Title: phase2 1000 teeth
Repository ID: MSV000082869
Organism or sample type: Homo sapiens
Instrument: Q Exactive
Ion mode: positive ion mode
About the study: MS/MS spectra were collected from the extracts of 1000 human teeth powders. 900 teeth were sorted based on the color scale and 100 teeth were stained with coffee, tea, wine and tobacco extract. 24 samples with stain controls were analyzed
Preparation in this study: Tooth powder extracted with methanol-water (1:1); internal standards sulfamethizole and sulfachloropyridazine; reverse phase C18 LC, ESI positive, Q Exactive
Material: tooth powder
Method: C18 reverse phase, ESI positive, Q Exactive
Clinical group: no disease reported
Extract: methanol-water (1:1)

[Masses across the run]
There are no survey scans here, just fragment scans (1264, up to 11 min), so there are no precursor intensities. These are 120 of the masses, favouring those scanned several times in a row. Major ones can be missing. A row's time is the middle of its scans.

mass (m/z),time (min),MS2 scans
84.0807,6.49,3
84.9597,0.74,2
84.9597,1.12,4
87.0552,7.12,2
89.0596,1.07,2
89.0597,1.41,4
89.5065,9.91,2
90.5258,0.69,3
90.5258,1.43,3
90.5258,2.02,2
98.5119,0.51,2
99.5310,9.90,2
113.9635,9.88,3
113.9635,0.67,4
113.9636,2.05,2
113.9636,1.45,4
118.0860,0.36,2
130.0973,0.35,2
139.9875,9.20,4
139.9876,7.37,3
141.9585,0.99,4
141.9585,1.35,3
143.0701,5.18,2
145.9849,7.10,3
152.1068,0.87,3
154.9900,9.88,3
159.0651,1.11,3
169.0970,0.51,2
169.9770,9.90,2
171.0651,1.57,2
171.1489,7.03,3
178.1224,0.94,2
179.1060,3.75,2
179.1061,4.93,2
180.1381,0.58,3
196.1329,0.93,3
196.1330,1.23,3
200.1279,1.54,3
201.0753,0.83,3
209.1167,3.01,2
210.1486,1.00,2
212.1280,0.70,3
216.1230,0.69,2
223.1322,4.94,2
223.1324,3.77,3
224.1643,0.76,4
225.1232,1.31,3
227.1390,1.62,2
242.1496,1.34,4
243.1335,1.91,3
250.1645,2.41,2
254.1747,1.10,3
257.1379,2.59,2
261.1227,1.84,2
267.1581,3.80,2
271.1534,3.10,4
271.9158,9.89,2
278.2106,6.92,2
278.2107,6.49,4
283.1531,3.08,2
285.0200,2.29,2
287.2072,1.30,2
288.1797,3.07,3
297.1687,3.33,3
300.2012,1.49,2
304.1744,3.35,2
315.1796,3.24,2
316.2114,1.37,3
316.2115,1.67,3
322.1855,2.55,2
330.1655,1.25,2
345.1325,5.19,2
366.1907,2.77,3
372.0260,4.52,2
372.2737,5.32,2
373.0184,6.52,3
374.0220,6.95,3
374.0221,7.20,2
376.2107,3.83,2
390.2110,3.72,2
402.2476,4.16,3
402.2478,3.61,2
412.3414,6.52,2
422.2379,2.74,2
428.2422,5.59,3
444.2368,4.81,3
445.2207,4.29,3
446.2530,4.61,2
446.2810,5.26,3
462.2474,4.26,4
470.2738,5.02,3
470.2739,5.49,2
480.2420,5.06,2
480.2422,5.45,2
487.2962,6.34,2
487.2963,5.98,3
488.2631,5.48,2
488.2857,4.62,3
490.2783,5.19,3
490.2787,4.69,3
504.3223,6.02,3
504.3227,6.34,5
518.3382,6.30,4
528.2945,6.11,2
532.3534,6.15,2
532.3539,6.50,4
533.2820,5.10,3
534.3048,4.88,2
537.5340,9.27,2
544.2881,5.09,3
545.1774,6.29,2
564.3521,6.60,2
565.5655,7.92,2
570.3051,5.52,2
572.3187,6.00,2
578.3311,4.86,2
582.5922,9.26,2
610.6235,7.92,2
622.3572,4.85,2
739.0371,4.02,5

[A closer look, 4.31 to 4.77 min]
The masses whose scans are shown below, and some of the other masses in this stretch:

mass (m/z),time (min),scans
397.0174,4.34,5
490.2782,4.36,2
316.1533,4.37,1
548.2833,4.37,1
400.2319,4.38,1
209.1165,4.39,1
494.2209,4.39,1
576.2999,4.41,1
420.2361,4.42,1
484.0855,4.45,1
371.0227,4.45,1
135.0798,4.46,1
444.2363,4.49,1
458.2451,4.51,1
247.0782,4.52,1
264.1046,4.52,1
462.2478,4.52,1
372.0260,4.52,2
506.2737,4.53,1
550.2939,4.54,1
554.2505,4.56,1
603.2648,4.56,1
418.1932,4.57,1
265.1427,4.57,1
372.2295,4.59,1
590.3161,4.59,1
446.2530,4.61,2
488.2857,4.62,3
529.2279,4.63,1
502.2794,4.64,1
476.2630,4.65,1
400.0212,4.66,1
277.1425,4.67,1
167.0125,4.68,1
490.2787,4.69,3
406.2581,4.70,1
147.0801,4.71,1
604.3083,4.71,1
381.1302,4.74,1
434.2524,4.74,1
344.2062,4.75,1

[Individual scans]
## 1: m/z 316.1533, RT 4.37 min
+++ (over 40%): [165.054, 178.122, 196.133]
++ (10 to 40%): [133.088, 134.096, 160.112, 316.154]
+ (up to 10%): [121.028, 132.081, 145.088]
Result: Ion C18H22NO4+, likely [M+H]+ of C18H21NO4; structure open. (p = 0.94). Likely class: Benzene and substituted derivatives.
Structure candidates for C18H21NO4 [M+H]+, most likely first: Cc1ccc(N(CCO)CCOC(=O)c2ccccc2O)cc1 (in silico), p=9% | Cc1cccc(N(CCO)CCOC(=O)c2ccccc2O)c1 (in silico), p=4% | none of these, p=87%
Peak assignments: 316.154 = C18H22NO4+ (precursor) | 196.133 = C11H18NO2+ | 178.122 = C11H16NO+ | 165.054 = C9H9O3+ | 160.112 = C11H14N+ | 134.096 = C9H12N+ | 132.081 = C9H10N+ | 121.028 = C7H5O2+

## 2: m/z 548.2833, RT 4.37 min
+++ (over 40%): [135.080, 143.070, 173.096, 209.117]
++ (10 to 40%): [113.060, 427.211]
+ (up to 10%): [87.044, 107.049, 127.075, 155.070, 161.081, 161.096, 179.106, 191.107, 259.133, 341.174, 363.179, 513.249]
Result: Ion C29H42NO9+, likely [M+NH4]+ of C29H38O9; structure open. (p = 0.96). Likely class: Benzene and substituted derivatives.
Structure candidates for C29H38O9 [M+NH4]+, most likely first: C=C(C)C(=O)OCC(O)COc1ccc(C(C)(C)c2ccc(OCC(O)COC(=O)C(C)CO)cc2)cc1 (in silico), p=19% | none of these, p=81%
Peak assignments: 427.211 = C25H31O6+ | 363.179 = C20H27O6+ | 341.174 = C21H25O4+ | 259.133 = C16H19O3+ | 209.117 = C12H17O3+ | 191.107 = C12H15O2+ | 179.106 = C11H15O2+ | 173.096 = C12H13O+ | 161.081 = C7H13O4+ | 155.070 = C8H11O3+ | 143.070 = C7H11O3+ | 135.080 = C9H11O+ | 113.060 = C6H9O2+ | 107.049 = C7H7O+

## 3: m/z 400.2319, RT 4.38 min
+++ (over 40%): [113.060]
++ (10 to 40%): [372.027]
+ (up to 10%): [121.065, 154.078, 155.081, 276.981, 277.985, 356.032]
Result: Ion C20H34NO7+, likely [M+NH4]+ of C20H30O7; structure open. (p = 0.97). Likely class: Phenol ethers.
Structure candidates for C20H30O7 [M+NH4]+, most likely first: C=C(C)C(=O)OCCOCCOCCOCCOCCOc1ccccc1, p=47% | none of these, p=53%
Peak assignments: 121.065 = C8H9O+ | 113.060 = C6H9O2+

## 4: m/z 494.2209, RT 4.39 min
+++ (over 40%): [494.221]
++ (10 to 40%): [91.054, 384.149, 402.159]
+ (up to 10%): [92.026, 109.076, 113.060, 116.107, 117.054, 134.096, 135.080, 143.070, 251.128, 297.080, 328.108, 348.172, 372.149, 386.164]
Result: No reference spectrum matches. Formula candidates: C25H38NO5P2+ 0.29. Fragments with one fitting formula: 116.107 C6H14NO+, 91.054 C7H7+. Possible markers: 91.054 (benzyl or tropylium).

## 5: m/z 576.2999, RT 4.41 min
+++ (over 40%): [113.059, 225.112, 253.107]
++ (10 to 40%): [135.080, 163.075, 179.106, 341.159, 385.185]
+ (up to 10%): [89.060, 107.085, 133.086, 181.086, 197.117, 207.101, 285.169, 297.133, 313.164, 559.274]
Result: Ion C27H46NO12+, likely [M+NH4]+ of C27H42O12; structure open. (p = 0.89). Likely class: Carboxylic acids and derivatives.
Peak assignments: 385.185 = C19H29O8+ | 341.159 = C17H25O7+ | 313.164 = C16H25O6+ | 285.169 = C15H25O5+ | 253.107 = C13H17O5+ | 225.112 = C12H17O4+ | 207.101 = C12H15O3+ | 179.106 = C11H15O2+ | 163.075 = C10H11O2+ | 135.080 = C9H11O+ | 133.086 = C6H13O3+ | 113.059 = C6H9O2+ | 107.085 = C8H11+ | 89.060 = C4H9O2+

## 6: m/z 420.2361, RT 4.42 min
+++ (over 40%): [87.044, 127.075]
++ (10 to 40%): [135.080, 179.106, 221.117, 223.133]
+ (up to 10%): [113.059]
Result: Ion C23H34NO6+, likely [M+NH4]+ of C23H30O6; structure open. (p = 0.98). Likely class: Benzene and substituted derivatives.
Structure candidates for C23H30O6 [M+NH4]+, most likely first: CC(=O)OCCOc1ccc(C(C)(C)c2ccc(OCCOCCO)cc2)cc1 (in silico), p=13% | none of these, p=87%
Peak assignments: 223.133 = C13H19O3+ | 221.117 = C13H17O3+ | 179.106 = C11H15O2+ | 135.080 = C9H11O+ | 127.075 = C7H11O2+ | 87.044 = C4H7O2+

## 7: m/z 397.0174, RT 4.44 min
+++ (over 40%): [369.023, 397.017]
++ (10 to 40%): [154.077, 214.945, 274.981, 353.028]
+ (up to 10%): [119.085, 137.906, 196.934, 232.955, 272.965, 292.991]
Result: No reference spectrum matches. Formula candidates: C19H14BrN2O3+ 0.39. Neutral losses: CO to 369.023, CO2 to 353.028.

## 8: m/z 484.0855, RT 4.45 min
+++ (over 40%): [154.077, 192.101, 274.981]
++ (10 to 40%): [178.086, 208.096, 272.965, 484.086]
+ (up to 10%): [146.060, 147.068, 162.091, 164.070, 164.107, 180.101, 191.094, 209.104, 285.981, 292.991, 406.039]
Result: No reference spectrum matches. No formula scored well. Fragments with one fitting formula: 164.107 C10H14NO+.

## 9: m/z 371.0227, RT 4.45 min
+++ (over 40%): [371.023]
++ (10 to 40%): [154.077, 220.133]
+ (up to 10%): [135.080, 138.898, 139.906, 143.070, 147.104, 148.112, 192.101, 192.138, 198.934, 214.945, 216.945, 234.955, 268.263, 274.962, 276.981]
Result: Reads as inorganic or metal-containing ion. This scan alone may not settle the call. (p = 0.78)

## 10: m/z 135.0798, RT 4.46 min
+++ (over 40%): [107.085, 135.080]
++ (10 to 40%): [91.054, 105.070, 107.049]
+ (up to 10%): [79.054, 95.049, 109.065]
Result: Ion C9H11O+, likely [M+H]+ of C9H10O; structure open. (p = 0.87).
Structure candidates for C9H10O [M+H]+, most likely first: 3,4-Dimethylbenzaldehyde, Cc1ccc(C=O)cc1C, p=15% | 2,4-Dimethylbenzaldehyde, Cc1ccc(C=O)c(C)c1, p=7% | 3,5-Dimethylbenzaldehyde, Cc1cc(C)cc(C=O)c1, p=4% | none of these, p=74%
Peak assignments: 135.080 = C9H11O+ (precursor) | 109.065 = C7H9O+ (loss of C2H2) | 107.085 = C8H11+ (loss of CO) | 107.049 = C7H7O+ (loss of C2H4) | 105.070 = C8H9+ (loss of CH2O) | 95.049 = C6H7O+ (loss of C3H4) | 91.054 = C7H7+ (loss of C2H4O) | 79.054 = C6H7+ (loss of C3H4O)

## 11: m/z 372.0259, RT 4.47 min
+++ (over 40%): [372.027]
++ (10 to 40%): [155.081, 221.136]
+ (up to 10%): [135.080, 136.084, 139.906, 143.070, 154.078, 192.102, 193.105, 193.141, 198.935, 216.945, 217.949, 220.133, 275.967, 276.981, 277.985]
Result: Reads as inorganic or metal-containing ion. This scan alone may not settle the call. (p = 0.78)

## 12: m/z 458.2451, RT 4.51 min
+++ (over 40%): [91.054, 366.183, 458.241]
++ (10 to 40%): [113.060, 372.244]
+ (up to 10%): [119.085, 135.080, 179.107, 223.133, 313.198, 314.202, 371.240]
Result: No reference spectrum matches. No formula scored well. Neutral losses: C3H2O3 to 372.244. Fragments with one fitting formula: 135.080 C9H11O+, 119.085 C9H11+, 113.060 C6H9O2+, 91.054 C7H7+. Possible markers: 91.054 (benzyl or tropylium).

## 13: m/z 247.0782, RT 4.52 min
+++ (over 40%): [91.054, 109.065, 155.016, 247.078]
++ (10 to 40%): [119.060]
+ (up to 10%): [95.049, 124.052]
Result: Ion formula C14H15O2S+; adduct and structure open. (p = 0.99). Likely class: Benzene and substituted derivatives.
Peak assignments: 247.078 = C14H15O2S+ (precursor) | 155.016 = C7H7O2S+ (loss of C7H8) | 109.065 = C7H9O+ | 95.049 = C6H7O+ | 91.054 = C7H7+

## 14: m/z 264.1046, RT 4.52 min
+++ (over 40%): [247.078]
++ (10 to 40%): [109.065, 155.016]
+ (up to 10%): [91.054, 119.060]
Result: Ion formula C14H18NO2S+; adduct and structure open. (p = 0.98). Likely class: Benzene and substituted derivatives.
Peak assignments: 247.078 = C14H15O2S+ (loss of NH3) | 155.016 = C7H7O2S+ | 109.065 = C7H9O+ | 91.054 = C7H7+

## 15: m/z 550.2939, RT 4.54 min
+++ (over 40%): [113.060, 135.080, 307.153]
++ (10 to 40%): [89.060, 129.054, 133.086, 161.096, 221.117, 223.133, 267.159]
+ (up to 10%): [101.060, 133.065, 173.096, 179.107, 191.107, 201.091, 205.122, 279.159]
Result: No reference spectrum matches. Formula candidates: C28H44N3O6S+ 0.42. Fragments with one fitting formula: 135.080 C9H11O+, 133.086 C6H13O3+, 129.054 C6H9O3+, 113.060 C6H9O2+, 101.060 C5H9O2+, 89.060 C4H9O2+.

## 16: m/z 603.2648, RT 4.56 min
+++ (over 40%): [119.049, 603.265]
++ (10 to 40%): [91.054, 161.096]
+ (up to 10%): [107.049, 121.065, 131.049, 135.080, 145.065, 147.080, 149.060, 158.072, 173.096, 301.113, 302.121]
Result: Ion formula probably C28H43O14+. This ion alone may not settle the call. (p = 0.56).
Peak assignments: 603.265 = C28H43O14+ (precursor) | 301.113 = C10H21O10+ | 173.096 = C12H13O+ | 161.096 = C11H13O+ | 149.060 = C9H9O2+ | 147.080 = C10H11O+ | 145.065 = C10H9O+ | 135.080 = C9H11O+ | 131.049 = C9H7O+ | 119.049 = C8H7O+ | 107.049 = C7H7O+ | 91.054 = C7H7+

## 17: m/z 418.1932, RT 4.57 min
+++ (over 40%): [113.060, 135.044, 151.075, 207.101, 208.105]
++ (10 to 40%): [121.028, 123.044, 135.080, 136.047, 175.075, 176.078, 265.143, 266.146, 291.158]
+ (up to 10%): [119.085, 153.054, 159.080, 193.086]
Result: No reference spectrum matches. No formula scored well. Fragments with one fitting formula: 153.054 C8H9O3+, 151.075 C9H11O2+, 135.080 C9H11O+, 123.044 C7H7O2+, 119.085 C9H11+, 113.060 C6H9O2+.

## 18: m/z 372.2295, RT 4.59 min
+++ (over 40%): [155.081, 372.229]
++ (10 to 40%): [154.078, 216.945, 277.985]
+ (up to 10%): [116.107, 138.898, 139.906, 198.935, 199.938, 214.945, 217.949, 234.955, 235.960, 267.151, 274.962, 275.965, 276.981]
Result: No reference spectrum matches. No formula scored well. Fragments with one fitting formula: 155.081 C7H11N2O2+, 116.107 C6H14NO+.

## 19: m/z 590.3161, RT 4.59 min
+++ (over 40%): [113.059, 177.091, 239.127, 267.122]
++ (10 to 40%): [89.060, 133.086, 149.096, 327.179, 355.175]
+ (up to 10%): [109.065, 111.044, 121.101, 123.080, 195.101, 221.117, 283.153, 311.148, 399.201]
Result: Ion C28H48NO12+, likely [M+NH4]+ of C28H44O12; structure open. (p = 0.83).
Peak assignments: 399.201 = C20H31O8+ | 355.175 = C18H27O7+ | 327.179 = C17H27O6+ | 267.122 = C14H19O5+ | 239.127 = C13H19O4+ | 221.117 = C13H17O3+ | 195.101 = C11H15O3+ | 177.091 = C11H13O2+ | 149.096 = C10H13O+ | 133.086 = C6H13O3+ | 121.101 = C9H13+ | 113.059 = C6H9O2+ | 109.065 = C7H9O+ | 89.060 = C4H9O2+

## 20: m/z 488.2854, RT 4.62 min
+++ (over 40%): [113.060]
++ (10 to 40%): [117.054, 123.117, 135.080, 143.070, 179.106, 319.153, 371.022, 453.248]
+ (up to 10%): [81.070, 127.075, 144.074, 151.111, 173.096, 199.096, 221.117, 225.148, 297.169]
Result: Ion C24H42NO9+, likely [M+NH4]+ of C24H38O9; structure open. This scan alone may not settle the call. (p = 0.73).
Peak assignments: 453.248 = C24H37O8+ (loss of H2O + NH3) | 297.169 = C16H25O5+ | 225.148 = C13H21O3+ | 221.117 = C13H17O3+ | 199.096 = C10H15O4+ | 179.106 = C11H15O2+ | 173.096 = C12H13O+ | 151.111 = C10H15O+ | 143.070 = C7H11O3+ | 135.080 = C9H11O+ | 127.075 = C7H11O2+ | 123.117 = C9H15+ | 117.054 = C5H9O3+ | 113.060 = C6H9O2+ | 81.070 = C6H9+

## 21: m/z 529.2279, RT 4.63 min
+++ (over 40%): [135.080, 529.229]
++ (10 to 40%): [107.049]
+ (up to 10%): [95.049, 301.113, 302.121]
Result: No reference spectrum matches. Formula candidates: C25H37O12+ 0.69. The first would be C25H36O12 as [M+H]+. If C25H37O12+: fragment formulas: 135.080 C9H11O+, 107.049 C7H7O+.

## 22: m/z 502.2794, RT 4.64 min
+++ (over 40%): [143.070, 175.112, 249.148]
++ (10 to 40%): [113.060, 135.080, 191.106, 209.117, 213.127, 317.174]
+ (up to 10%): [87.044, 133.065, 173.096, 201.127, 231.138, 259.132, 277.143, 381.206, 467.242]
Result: Ion C28H40NO7+, likely [M+NH4]+ of C28H36O7; structure open. (p = 0.99). Likely class: Benzene and substituted derivatives.
Peak assignments: 467.242 = C28H35O6+ (loss of H2O + NH3) | 317.174 = C19H25O4+ | 259.132 = C16H19O3+ | 249.148 = C15H21O3+ | 231.138 = C15H19O2+ | 213.127 = C15H17O+ | 209.117 = C12H17O3+ | 191.106 = C12H15O2+ | 175.112 = C12H15O+ | 173.096 = C12H13O+ | 143.070 = C7H11O3+ | 135.080 = C9H11O+ | 133.065 = C9H9O+ | 113.060 = C6H9O2+

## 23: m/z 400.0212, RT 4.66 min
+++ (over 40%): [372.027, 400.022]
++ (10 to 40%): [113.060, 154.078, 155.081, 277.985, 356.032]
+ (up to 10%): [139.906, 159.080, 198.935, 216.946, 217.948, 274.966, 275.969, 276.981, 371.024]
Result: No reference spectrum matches. No formula scored well. Neutral losses: CO to 372.027, CO2 to 356.032. Fragments with one fitting formula: 155.081 C7H11N2O2+, 113.060 C6H9O2+.

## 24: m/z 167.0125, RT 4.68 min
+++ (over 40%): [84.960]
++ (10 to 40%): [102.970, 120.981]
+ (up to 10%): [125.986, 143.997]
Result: Reads as inorganic or metal-containing ion. (p = 0.80)

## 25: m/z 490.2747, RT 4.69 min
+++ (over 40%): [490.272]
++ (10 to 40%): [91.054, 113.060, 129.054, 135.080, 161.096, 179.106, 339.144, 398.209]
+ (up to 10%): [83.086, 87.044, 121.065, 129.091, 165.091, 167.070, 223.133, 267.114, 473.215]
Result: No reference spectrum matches. No formula scored well. Fragments with one fitting formula: 135.080 C9H11O+, 129.091 C7H13O2+, 129.054 C6H9O3+, 121.065 C8H9O+, 113.060 C6H9O2+, 91.054 C7H7+, 87.044 C4H7O2+, 83.086 C6H11+. Possible markers: 91.054 (benzyl or tropylium).

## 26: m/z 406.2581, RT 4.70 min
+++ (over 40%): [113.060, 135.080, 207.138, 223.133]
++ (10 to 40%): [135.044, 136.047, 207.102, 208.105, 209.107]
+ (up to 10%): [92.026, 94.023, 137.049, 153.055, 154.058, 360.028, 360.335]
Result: Ion C23H36NO5+, likely [M+NH4]+ of C23H32O5; structure open. (p = 0.96). Likely class: Benzene and substituted derivatives.
Structure candidates for C23H32O5 [M+NH4]+, most likely first: CCC(O)COc1ccc(C(C)(C)c2ccc(OCC(O)COC)cc2)cc1, p=36% | COCC(O)COc1ccc(C(C)(C)c2ccc(OCC(C)CO)cc2)cc1, p=18% | CCOCCOc1ccc(C(C)(C)c2ccc(OCCOCCO)cc2)cc1, p=6% | none of these, p=40%
Peak assignments: 223.133 = C13H19O3+ | 207.138 = C13H19O2+ | 207.102 = C12H15O3+ | 135.080 = C9H11O+ | 135.044 = C8H7O2+ | 113.060 = C6H9O2+

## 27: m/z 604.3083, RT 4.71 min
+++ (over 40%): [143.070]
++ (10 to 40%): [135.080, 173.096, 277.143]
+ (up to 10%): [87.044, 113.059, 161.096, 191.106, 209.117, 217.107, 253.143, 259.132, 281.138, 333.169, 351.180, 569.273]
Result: Ion C32H46NO10+, likely [M+NH4]+ of C32H42O10; structure open. (p = 0.97).
Structure candidates for C32H42O10 [M+NH4]+, most likely first: C=C(C)C(=O)OCC(O)COCC(O)COc1ccc(C(C)(C)c2ccc(OCC(O)COC(=O)C(=C)C)cc2)cc1 (in silico), p=16% | none of these, p=84%
Peak assignments: 351.180 = C19H27O6+ | 333.169 = C19H25O5+ | 281.138 = C15H21O5+ | 277.143 = C16H21O4+ | 209.117 = C12H17O3+ | 191.106 = C12H15O2+ | 173.096 = C12H13O+ | 143.070 = C7H11O3+ | 135.080 = C9H11O+ | 113.059 = C6H9O2+

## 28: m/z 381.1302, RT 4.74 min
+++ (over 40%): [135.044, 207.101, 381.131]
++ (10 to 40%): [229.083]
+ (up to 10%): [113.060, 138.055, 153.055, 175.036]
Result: Ion C20H22NaO6+, likely [M+Na]+ of C20H22O6; structure open. (p = 0.99). Likely class: Benzene and substituted derivatives.
Peak assignments: 381.131 = C20H22NaO6+ (precursor) | 229.083 = C12H14NaO3+ | 207.101 = C12H15O3+ | 175.036 = C8H8NaO3+ | 153.055 = C8H9O3+ | 135.044 = C8H7O2+

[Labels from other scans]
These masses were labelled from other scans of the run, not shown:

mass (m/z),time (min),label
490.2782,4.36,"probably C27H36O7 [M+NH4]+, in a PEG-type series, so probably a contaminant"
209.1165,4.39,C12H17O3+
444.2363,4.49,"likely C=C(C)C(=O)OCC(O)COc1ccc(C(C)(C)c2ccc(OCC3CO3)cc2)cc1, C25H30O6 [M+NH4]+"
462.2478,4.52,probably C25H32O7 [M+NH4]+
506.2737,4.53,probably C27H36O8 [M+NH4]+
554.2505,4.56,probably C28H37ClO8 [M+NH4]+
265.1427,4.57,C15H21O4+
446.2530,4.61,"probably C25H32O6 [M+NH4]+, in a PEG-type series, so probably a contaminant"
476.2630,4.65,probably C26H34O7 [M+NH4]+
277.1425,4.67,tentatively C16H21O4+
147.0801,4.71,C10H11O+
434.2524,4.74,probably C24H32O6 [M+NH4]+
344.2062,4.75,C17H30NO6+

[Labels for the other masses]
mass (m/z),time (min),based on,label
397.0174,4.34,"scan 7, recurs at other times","not assigned (perhaps background, or a peak's tail)"
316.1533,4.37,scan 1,probably C18H21NO4 [M+H]+
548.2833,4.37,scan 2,probably C29H38O9 [M+NH4]+
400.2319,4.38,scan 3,probably C20H30O7 [M+NH4]+
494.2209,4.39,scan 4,not assigned
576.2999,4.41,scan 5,probably C27H42O12 [M+NH4]+
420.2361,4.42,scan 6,probably C23H30O6 [M+NH4]+
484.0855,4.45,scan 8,not assigned
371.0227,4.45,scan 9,probably an inorganic or metal-containing ion
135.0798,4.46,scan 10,probably C9H10O [M+H]+
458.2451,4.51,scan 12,not assigned
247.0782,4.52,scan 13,C14H15O2S+
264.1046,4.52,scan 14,C14H18NO2S+
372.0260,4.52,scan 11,probably an inorganic or metal-containing ion
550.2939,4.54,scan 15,not assigned
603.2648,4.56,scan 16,tentatively C28H43O14+
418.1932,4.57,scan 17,not assigned
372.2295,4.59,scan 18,not assigned
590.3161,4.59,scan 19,probably C28H44O12 [M+NH4]+
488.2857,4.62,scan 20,probably C24H38O9 [M+NH4]+
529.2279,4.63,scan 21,not assigned
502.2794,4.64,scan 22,probably C28H36O7 [M+NH4]+
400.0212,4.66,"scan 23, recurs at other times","not assigned (perhaps background, or a peak's tail)"
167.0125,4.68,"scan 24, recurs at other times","probably an inorganic or metal-containing ion (perhaps background, or a peak's tail)"
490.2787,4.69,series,"probably an ethoxylated polymer, one of a series 44.026 Da apart in neutral mass"
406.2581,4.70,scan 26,probably C23H32O5 [M+NH4]+
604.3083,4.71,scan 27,probably C32H42O10 [M+NH4]+
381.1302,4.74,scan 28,probably C20H22O6 [M+Na]+